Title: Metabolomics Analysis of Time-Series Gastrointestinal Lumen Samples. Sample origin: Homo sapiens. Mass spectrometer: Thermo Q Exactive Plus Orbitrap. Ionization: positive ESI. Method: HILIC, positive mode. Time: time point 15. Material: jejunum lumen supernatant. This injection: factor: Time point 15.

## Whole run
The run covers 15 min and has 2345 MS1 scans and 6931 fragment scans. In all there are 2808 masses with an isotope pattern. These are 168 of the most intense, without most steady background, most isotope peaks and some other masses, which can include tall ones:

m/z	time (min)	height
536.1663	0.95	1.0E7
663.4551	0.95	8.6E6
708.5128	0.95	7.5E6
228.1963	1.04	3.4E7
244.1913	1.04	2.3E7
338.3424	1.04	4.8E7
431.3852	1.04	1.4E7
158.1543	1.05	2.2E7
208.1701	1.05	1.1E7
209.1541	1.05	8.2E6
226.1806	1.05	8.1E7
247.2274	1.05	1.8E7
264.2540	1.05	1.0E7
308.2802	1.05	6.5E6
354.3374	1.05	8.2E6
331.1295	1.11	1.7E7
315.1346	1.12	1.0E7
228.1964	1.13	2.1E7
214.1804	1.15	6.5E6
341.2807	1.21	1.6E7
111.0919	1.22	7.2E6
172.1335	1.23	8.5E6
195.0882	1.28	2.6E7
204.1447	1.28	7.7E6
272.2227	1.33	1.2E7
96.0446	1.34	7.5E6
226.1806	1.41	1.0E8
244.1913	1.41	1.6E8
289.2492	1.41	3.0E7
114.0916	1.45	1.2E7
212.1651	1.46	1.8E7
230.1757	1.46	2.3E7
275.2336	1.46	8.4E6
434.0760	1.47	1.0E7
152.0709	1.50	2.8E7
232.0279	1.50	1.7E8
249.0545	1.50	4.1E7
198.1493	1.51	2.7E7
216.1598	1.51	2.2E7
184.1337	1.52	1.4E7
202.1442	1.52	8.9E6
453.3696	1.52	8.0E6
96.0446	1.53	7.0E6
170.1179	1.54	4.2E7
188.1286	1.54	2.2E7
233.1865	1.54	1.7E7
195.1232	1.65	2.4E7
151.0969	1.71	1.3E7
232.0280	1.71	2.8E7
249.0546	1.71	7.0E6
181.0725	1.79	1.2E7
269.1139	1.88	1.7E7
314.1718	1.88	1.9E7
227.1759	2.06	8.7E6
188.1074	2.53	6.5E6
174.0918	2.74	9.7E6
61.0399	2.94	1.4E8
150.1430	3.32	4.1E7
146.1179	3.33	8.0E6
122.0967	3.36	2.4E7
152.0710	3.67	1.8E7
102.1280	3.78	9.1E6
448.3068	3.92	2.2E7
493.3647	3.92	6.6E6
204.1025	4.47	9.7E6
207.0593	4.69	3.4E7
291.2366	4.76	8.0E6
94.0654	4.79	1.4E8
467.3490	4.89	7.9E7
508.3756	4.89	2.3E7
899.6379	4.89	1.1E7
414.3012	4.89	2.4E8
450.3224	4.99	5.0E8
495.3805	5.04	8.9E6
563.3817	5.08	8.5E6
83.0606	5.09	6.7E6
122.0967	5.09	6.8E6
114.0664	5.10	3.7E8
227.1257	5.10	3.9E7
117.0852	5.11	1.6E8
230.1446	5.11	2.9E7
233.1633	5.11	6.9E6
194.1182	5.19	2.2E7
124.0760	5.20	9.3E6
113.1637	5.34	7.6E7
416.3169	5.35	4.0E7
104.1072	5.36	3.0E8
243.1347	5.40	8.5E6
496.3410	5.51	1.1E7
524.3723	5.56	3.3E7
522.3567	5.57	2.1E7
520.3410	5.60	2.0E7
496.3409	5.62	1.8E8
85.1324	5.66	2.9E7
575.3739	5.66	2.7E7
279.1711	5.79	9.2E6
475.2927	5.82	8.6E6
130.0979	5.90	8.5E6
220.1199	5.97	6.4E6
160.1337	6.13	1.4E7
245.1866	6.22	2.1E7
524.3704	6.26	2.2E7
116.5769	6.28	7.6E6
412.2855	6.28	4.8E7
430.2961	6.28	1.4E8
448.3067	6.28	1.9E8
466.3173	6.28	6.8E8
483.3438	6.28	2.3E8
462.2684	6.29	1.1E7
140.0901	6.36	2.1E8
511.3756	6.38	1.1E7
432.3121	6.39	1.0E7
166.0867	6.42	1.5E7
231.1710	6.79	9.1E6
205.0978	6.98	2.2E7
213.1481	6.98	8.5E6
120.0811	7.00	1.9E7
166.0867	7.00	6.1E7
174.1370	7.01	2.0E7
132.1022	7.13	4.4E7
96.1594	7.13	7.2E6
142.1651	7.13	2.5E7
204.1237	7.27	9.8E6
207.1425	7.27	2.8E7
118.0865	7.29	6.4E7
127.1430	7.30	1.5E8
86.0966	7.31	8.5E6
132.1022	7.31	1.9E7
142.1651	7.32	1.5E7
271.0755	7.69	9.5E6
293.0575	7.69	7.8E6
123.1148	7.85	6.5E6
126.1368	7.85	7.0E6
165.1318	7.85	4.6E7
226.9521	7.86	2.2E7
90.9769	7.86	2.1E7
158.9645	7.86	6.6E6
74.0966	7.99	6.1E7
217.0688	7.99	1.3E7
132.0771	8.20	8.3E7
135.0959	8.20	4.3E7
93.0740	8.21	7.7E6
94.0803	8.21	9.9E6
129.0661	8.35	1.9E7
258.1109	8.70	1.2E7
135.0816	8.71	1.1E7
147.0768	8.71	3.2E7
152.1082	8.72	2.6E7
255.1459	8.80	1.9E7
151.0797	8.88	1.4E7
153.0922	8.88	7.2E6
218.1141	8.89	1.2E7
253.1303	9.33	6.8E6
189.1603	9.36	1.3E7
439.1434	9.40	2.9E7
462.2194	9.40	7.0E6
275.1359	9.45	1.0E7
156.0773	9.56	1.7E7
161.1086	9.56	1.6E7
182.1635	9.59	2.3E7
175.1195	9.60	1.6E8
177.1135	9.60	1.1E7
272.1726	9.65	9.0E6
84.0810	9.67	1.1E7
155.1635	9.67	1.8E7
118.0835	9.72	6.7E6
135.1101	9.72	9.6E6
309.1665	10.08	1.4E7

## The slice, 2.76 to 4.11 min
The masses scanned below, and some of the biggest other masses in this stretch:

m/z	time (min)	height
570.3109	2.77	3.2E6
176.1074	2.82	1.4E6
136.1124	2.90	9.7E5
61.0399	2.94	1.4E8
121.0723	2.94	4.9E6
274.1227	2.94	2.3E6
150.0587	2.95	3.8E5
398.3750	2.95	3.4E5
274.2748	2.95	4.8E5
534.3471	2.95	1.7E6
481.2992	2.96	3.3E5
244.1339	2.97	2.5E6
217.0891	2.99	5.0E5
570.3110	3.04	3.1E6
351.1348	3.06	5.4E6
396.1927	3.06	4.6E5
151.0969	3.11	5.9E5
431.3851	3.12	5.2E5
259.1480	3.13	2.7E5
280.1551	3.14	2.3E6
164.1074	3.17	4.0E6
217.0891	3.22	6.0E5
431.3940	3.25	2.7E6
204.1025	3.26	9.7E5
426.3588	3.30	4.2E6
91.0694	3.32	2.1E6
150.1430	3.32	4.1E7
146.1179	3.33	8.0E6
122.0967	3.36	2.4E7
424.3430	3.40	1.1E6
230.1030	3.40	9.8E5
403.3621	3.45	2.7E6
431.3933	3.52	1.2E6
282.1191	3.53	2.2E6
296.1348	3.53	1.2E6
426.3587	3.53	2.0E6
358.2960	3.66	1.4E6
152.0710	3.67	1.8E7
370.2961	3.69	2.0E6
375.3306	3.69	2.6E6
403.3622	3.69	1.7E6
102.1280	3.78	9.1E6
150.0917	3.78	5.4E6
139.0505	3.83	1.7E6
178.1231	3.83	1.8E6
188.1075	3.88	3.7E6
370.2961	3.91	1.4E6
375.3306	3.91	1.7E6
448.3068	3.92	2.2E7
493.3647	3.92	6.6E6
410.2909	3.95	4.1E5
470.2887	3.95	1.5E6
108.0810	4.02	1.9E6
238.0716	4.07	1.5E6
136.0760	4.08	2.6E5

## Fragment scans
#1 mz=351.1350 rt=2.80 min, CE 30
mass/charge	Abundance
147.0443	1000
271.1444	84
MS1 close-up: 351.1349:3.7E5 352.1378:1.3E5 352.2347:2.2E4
Ion C20H19N2O4+, likely [M+H]+ of C20H18N2O4; structure open.
Assigned peaks: 147.0443 = C9H7O2+
Structure candidates for C20H18N2O4 [M+H]+, most likely first: O=C(C=Cc1ccc(O)cc1)NC(Cc1c[nH]c2ccccc12)C(=O)O (0.38); other (0.62)

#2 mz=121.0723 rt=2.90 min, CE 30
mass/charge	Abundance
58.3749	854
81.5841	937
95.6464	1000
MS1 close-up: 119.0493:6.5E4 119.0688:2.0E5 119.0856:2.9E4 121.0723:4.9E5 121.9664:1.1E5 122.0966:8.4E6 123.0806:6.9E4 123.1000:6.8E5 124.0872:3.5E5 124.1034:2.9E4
Best ion formula, uncertain: C2H9N4O2+. This scan alone may not settle the call.

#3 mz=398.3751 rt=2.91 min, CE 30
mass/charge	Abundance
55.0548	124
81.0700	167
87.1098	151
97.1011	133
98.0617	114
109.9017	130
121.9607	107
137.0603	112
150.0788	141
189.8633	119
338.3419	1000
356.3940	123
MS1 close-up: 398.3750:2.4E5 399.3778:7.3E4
Ranked ion formulas (unconfirmed): C23H48N3O2+, score 0.76. Top candidate: [M+H]+ of C23H47N3O2. Assuming C23H48N3O2+: fragment formulas: 338.3419 C22H44NO+, 137.0603 C8H9O2+, 97.1011 C7H13+, 81.0700 C6H9+, 55.0548 C4H7+. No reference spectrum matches.

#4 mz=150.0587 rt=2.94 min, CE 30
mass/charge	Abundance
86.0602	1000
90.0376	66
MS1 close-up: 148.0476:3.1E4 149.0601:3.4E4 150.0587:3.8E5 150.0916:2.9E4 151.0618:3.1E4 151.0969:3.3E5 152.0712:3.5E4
Ion C5H12NO2S+, likely [M+H]+ of C5H11NO2S; structure open.
Assigned peaks: 86.0602 = C4H8NO+; 90.0376 = C3H8NS+

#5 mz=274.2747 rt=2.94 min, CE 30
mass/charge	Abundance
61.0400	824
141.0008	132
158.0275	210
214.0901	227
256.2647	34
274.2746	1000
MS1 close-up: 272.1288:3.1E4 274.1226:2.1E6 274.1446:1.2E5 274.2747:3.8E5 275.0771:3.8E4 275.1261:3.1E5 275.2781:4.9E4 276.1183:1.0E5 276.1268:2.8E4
Composition C16H36NO2+; not identified further. Some main peaks are unassigned, so the spectrum may be mixed. The spectrum may be mixed.

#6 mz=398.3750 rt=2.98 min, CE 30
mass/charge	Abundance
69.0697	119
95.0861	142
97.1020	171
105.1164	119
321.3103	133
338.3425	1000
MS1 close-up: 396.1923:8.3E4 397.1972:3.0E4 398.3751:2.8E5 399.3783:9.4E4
Best ion formula, uncertain: C23H48N3O2+.
Assigned peaks: 69.0697 = C5H9+; 95.0861 = C7H11+; 97.1020 = C7H13+; 338.3425 = C22H44NO+

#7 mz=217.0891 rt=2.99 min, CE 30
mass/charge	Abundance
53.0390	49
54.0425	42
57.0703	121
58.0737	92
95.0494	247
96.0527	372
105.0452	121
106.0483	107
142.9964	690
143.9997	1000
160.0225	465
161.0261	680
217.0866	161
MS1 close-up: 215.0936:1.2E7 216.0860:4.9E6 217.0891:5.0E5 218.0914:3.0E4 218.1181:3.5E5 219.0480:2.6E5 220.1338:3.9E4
Reads as magnesium adduct ion (MgC4H16N3O4Na+).

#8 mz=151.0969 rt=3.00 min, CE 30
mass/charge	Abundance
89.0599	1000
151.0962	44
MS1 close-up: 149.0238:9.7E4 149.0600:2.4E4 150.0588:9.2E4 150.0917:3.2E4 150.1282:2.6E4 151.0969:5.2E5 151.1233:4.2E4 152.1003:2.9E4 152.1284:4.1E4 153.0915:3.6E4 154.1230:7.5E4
[M+H]+ of C6H14O4; best candidate, uncertain: Triethylene glycol, OCCOCCOCCO. Class: Organooxygen compounds.
Assigned peaks: 89.0599 = C4H9O2+; 151.0962 = precursor
Structure candidates for C6H14O4 [M+H]+, most likely first: Triethylene glycol, OCCOCCOCCO (0.52); other (0.48)

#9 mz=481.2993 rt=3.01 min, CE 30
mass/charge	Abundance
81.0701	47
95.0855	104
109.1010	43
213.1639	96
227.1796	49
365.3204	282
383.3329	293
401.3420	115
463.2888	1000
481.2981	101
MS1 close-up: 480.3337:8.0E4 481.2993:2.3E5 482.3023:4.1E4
Composition C27H45O5S+; not identified further.
Assigned peaks: 81.0701 = C6H9+; 95.0855 = C7H11+; 109.1010 = C8H13+; 213.1639 = C16H21+; 227.1796 = C17H23+; 383.3329 = C27H43O+; 401.3420 = C27H45O2+; 463.2888 = C27H43O4S+; 481.2981 = precursor

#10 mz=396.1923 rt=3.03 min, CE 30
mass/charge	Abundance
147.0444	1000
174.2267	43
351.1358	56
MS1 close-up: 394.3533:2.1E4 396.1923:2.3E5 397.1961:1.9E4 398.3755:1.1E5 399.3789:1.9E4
Composition C22H26N3O4+; not identified further. This scan alone may not settle the call.
Assigned peaks: 147.0444 = C9H7O2+; 351.1358 = C20H19N2O4+

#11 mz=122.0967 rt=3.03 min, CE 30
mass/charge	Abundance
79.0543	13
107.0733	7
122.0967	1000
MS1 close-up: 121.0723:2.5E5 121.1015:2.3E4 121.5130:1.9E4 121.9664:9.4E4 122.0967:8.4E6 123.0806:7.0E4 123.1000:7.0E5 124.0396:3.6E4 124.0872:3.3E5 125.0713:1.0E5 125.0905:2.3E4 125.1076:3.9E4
Ion C8H12N+, likely [M+H]+ of C8H11N; structure open. This scan alone may not settle the call.
Assigned peaks: 79.0543 = C6H7+; 107.0733 = C7H9N+•; 122.0967 = precursor
Structure candidates for C8H11N [M+H]+, most likely first: 2,4,6-Trimethylpyridine, Cc1cc(C)nc(C)c1 (0.33); 2,5-Xylidine, Cc1ccc(C)c(N)c1 (0.14); other (0.53)

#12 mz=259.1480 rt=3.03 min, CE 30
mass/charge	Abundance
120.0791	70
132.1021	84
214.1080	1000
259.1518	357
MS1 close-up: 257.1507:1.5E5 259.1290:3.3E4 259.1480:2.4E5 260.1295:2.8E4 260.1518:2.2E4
Best ion formula, uncertain: C12H21N2O4+. What was isolated is the M+2 isotope of that ion.

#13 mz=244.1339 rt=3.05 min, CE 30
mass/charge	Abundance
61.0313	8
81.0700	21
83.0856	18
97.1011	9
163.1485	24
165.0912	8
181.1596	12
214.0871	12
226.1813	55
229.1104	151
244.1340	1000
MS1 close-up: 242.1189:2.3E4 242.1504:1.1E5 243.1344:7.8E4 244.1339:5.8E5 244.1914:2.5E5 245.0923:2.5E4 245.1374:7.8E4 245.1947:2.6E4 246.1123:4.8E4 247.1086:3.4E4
Ion C15H18NO2+, likely [M+H]+ of C15H17NO2; structure open.
Assigned peaks: 81.0700 = C6H9+; 83.0856 = C6H11+; 97.1011 = C7H13+; 165.0912 = C10H13O2+; 214.0871 = C13H12NO2+; 229.1104 = C14H15NO2+•; 244.1340 = precursor
Structure candidates for C15H17NO2 [M+H]+, most likely first: 4-methoxy-N-(4-methoxyphenyl)-N-methylaniline, COc1ccc(N(C)c2ccc(OC)cc2)cc1 (0.17); 5,8-dimethoxy-1,2,3,4-tetrahydroacridine, COc1ccc(OC)c2nc3c(cc12)CCCC3 (0.05); other (0.78)

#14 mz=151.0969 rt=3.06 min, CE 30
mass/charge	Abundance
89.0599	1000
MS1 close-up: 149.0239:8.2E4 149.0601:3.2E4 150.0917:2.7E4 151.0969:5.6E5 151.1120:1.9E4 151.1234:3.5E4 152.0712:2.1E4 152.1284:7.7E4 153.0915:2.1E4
Ion C6H15O4+, likely [M+H]+ of C6H14O4; structure open.
Assigned peaks: 89.0599 = C4H9O2+
Structure candidates for C6H14O4 [M+H]+, most likely first: Triethylene glycol, OCCOCCOCCO (0.41); other (0.59)

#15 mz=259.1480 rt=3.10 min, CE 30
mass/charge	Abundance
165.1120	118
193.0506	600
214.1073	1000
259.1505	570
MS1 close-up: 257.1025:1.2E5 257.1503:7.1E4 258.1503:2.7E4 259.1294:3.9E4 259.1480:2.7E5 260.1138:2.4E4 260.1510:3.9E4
Best ion formula, uncertain: C12H21N2O4+. What was isolated is the M+2 isotope of that ion.

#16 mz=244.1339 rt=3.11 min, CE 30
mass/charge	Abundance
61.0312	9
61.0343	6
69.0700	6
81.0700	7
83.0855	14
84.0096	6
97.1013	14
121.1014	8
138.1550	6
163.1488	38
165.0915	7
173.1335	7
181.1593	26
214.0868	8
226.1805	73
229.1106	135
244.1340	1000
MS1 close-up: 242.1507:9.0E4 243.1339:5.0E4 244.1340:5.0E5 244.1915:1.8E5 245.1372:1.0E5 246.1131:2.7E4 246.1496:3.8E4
Ion C15H18NO2+, likely [M+H]+ of C15H17NO2; structure open.
Assigned peaks: 69.0700 = C5H9+; 81.0700 = C6H9+; 83.0855 = C6H11+; 97.1013 = C7H13+; 121.1014 = C9H13+; 165.0915 = C10H13O2+; 173.1335 = C13H17+; 214.0868 = C13H12NO2+; 229.1106 = C14H15NO2+•; 244.1340 = precursor
Structure candidates for C15H17NO2 [M+H]+, most likely first: 4-methoxy-N-(4-methoxyphenyl)-N-methylaniline, COc1ccc(N(C)c2ccc(OC)cc2)cc1 (0.17); 5,8-dimethoxy-1,2,3,4-tetrahydroacridine, COc1ccc(OC)c2nc3c(cc12)CCCC3 (0.05); other (0.78)

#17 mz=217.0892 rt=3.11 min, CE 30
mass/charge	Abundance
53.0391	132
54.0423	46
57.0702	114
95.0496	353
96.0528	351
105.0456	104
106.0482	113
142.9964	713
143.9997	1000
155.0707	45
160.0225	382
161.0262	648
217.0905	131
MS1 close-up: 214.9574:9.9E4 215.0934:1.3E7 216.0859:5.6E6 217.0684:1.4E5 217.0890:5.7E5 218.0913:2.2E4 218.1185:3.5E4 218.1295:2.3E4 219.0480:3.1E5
Reads as magnesium adduct ion (MgC4H16N3O4Na+).

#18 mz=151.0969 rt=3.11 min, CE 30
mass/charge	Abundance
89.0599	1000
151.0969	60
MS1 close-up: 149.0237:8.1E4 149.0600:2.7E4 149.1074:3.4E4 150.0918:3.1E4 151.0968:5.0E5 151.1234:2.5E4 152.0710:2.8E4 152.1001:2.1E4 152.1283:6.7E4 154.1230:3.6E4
[M+H]+ of C6H14O4; best candidate, uncertain: Triethylene glycol, OCCOCCOCCO.
Assigned peaks: 89.0599 = C4H9O2+; 151.0969 = precursor
Structure candidates for C6H14O4 [M+H]+, most likely first: Triethylene glycol, OCCOCCOCCO (0.52); other (0.48)

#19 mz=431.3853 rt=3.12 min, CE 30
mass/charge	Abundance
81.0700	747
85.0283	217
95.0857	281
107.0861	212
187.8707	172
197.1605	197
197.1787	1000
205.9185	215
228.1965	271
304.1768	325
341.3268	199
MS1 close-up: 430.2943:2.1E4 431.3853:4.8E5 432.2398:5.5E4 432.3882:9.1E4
Low-mass fragments fit 107.0861 C8H11+, 95.0857 C7H11+, 85.0283 C4H5O2+, 81.0700 C6H9+. No confident formula. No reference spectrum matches.

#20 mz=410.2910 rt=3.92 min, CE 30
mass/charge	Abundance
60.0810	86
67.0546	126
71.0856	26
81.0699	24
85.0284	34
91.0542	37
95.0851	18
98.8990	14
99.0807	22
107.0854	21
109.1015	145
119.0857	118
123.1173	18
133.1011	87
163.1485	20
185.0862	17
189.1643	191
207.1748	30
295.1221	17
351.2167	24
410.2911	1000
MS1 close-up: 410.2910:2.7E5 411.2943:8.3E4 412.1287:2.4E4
Ion C23H40NO5+, likely [M+H]+ of C23H39NO5; structure open.
Assigned peaks: 60.0810 = C3H10N+; 67.0546 = C5H7+; 71.0856 = C5H11+; 81.0699 = C6H9+; 85.0284 = C4H5O2+; 91.0542 = C7H7+; 95.0851 = C7H11+; 99.0807 = C6H11O+; 107.0854 = C8H11+; 109.1015 = C8H13+; 119.0857 = C9H11+; 123.1173 = C9H15+; 133.1011 = C10H13+; 163.1485 = C12H19+; 189.1643 = C14H21+; 207.1748 = C14H23O+; 351.2167 = C20H31O5+; 410.2911 = precursor

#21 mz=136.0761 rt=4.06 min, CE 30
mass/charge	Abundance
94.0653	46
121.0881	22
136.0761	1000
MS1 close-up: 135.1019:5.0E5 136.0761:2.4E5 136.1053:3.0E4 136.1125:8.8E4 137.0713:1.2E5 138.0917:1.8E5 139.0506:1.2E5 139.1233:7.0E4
Composition C8H10NO+; not identified further. This scan alone may not settle the call.
Assigned peaks: 94.0653 = C6H8N+; 136.0761 = precursor

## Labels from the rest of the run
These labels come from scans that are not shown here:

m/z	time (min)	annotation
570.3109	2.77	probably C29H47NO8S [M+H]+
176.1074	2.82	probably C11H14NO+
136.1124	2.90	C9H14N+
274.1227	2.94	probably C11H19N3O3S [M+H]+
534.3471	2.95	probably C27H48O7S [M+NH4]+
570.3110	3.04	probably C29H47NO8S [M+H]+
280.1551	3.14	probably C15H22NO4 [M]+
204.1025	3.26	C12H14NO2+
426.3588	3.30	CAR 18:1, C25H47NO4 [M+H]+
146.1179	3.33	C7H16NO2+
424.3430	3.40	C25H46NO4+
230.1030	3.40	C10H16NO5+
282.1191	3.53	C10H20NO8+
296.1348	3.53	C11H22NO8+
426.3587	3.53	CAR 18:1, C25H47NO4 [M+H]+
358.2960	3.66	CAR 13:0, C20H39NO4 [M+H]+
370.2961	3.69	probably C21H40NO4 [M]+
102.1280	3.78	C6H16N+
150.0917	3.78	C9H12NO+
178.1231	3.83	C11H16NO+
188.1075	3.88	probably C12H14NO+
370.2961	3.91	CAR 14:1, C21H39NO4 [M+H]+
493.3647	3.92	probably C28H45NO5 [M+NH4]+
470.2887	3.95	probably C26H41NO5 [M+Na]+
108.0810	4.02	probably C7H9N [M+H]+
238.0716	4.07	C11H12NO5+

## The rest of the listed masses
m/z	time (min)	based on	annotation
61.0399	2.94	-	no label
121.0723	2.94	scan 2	tentatively C2H9N4O2+
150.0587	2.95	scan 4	probably C5H11NO2S [M+H]+
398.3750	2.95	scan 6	tentatively C23H48N3O2+
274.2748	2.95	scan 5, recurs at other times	probably C16H36NO2+ (the spectrum may be mixed) (perhaps background, or a peak's tail)
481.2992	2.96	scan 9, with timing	probably [M+H-2H2O]+ of the molecule that gives 534.3471 (C27H48O7S)
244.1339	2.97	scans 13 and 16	probably C15H17NO2 [M+H]+
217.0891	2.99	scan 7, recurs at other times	probably a magnesium adduct ion (perhaps background, or a peak's tail)
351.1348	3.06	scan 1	probably C20H18N2O4 [M+H]+
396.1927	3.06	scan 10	probably C22H26N3O4+
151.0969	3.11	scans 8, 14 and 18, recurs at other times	tentatively Triethylene glycol, C6H14O4 [M+H]+, usually a lab contaminant (perhaps background, or a peak's tail)
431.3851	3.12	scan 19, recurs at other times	no label (perhaps background, or a peak's tail)
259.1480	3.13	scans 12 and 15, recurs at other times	perhaps an isotope peak of C12H21N2O4+ (perhaps background, or a peak's tail)
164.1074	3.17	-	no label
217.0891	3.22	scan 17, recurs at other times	probably a magnesium adduct ion (perhaps background, or a peak's tail)
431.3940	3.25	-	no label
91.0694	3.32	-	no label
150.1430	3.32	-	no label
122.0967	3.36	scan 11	probably C8H11N [M+H]+
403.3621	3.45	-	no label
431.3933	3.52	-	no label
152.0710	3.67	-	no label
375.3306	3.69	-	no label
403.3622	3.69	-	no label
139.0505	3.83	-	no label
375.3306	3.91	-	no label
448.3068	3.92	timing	probably [M+H]+ of the molecule that gives 470.2887 (C26H41NO5)
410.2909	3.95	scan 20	probably C23H39NO5 [M+H]+
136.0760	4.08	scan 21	probably C8H10NO+

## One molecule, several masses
- At 2.95 min, 2 masses probably come from one molecule, C27H48O7S: 534.3471 [M+NH4]+ and 481.2992 [M+H-2H2O]+.
- At 3.95 min, 2 masses probably come from one molecule, C26H41NO5: 470.2887 [M+Na]+ and 448.3068 [M+H]+.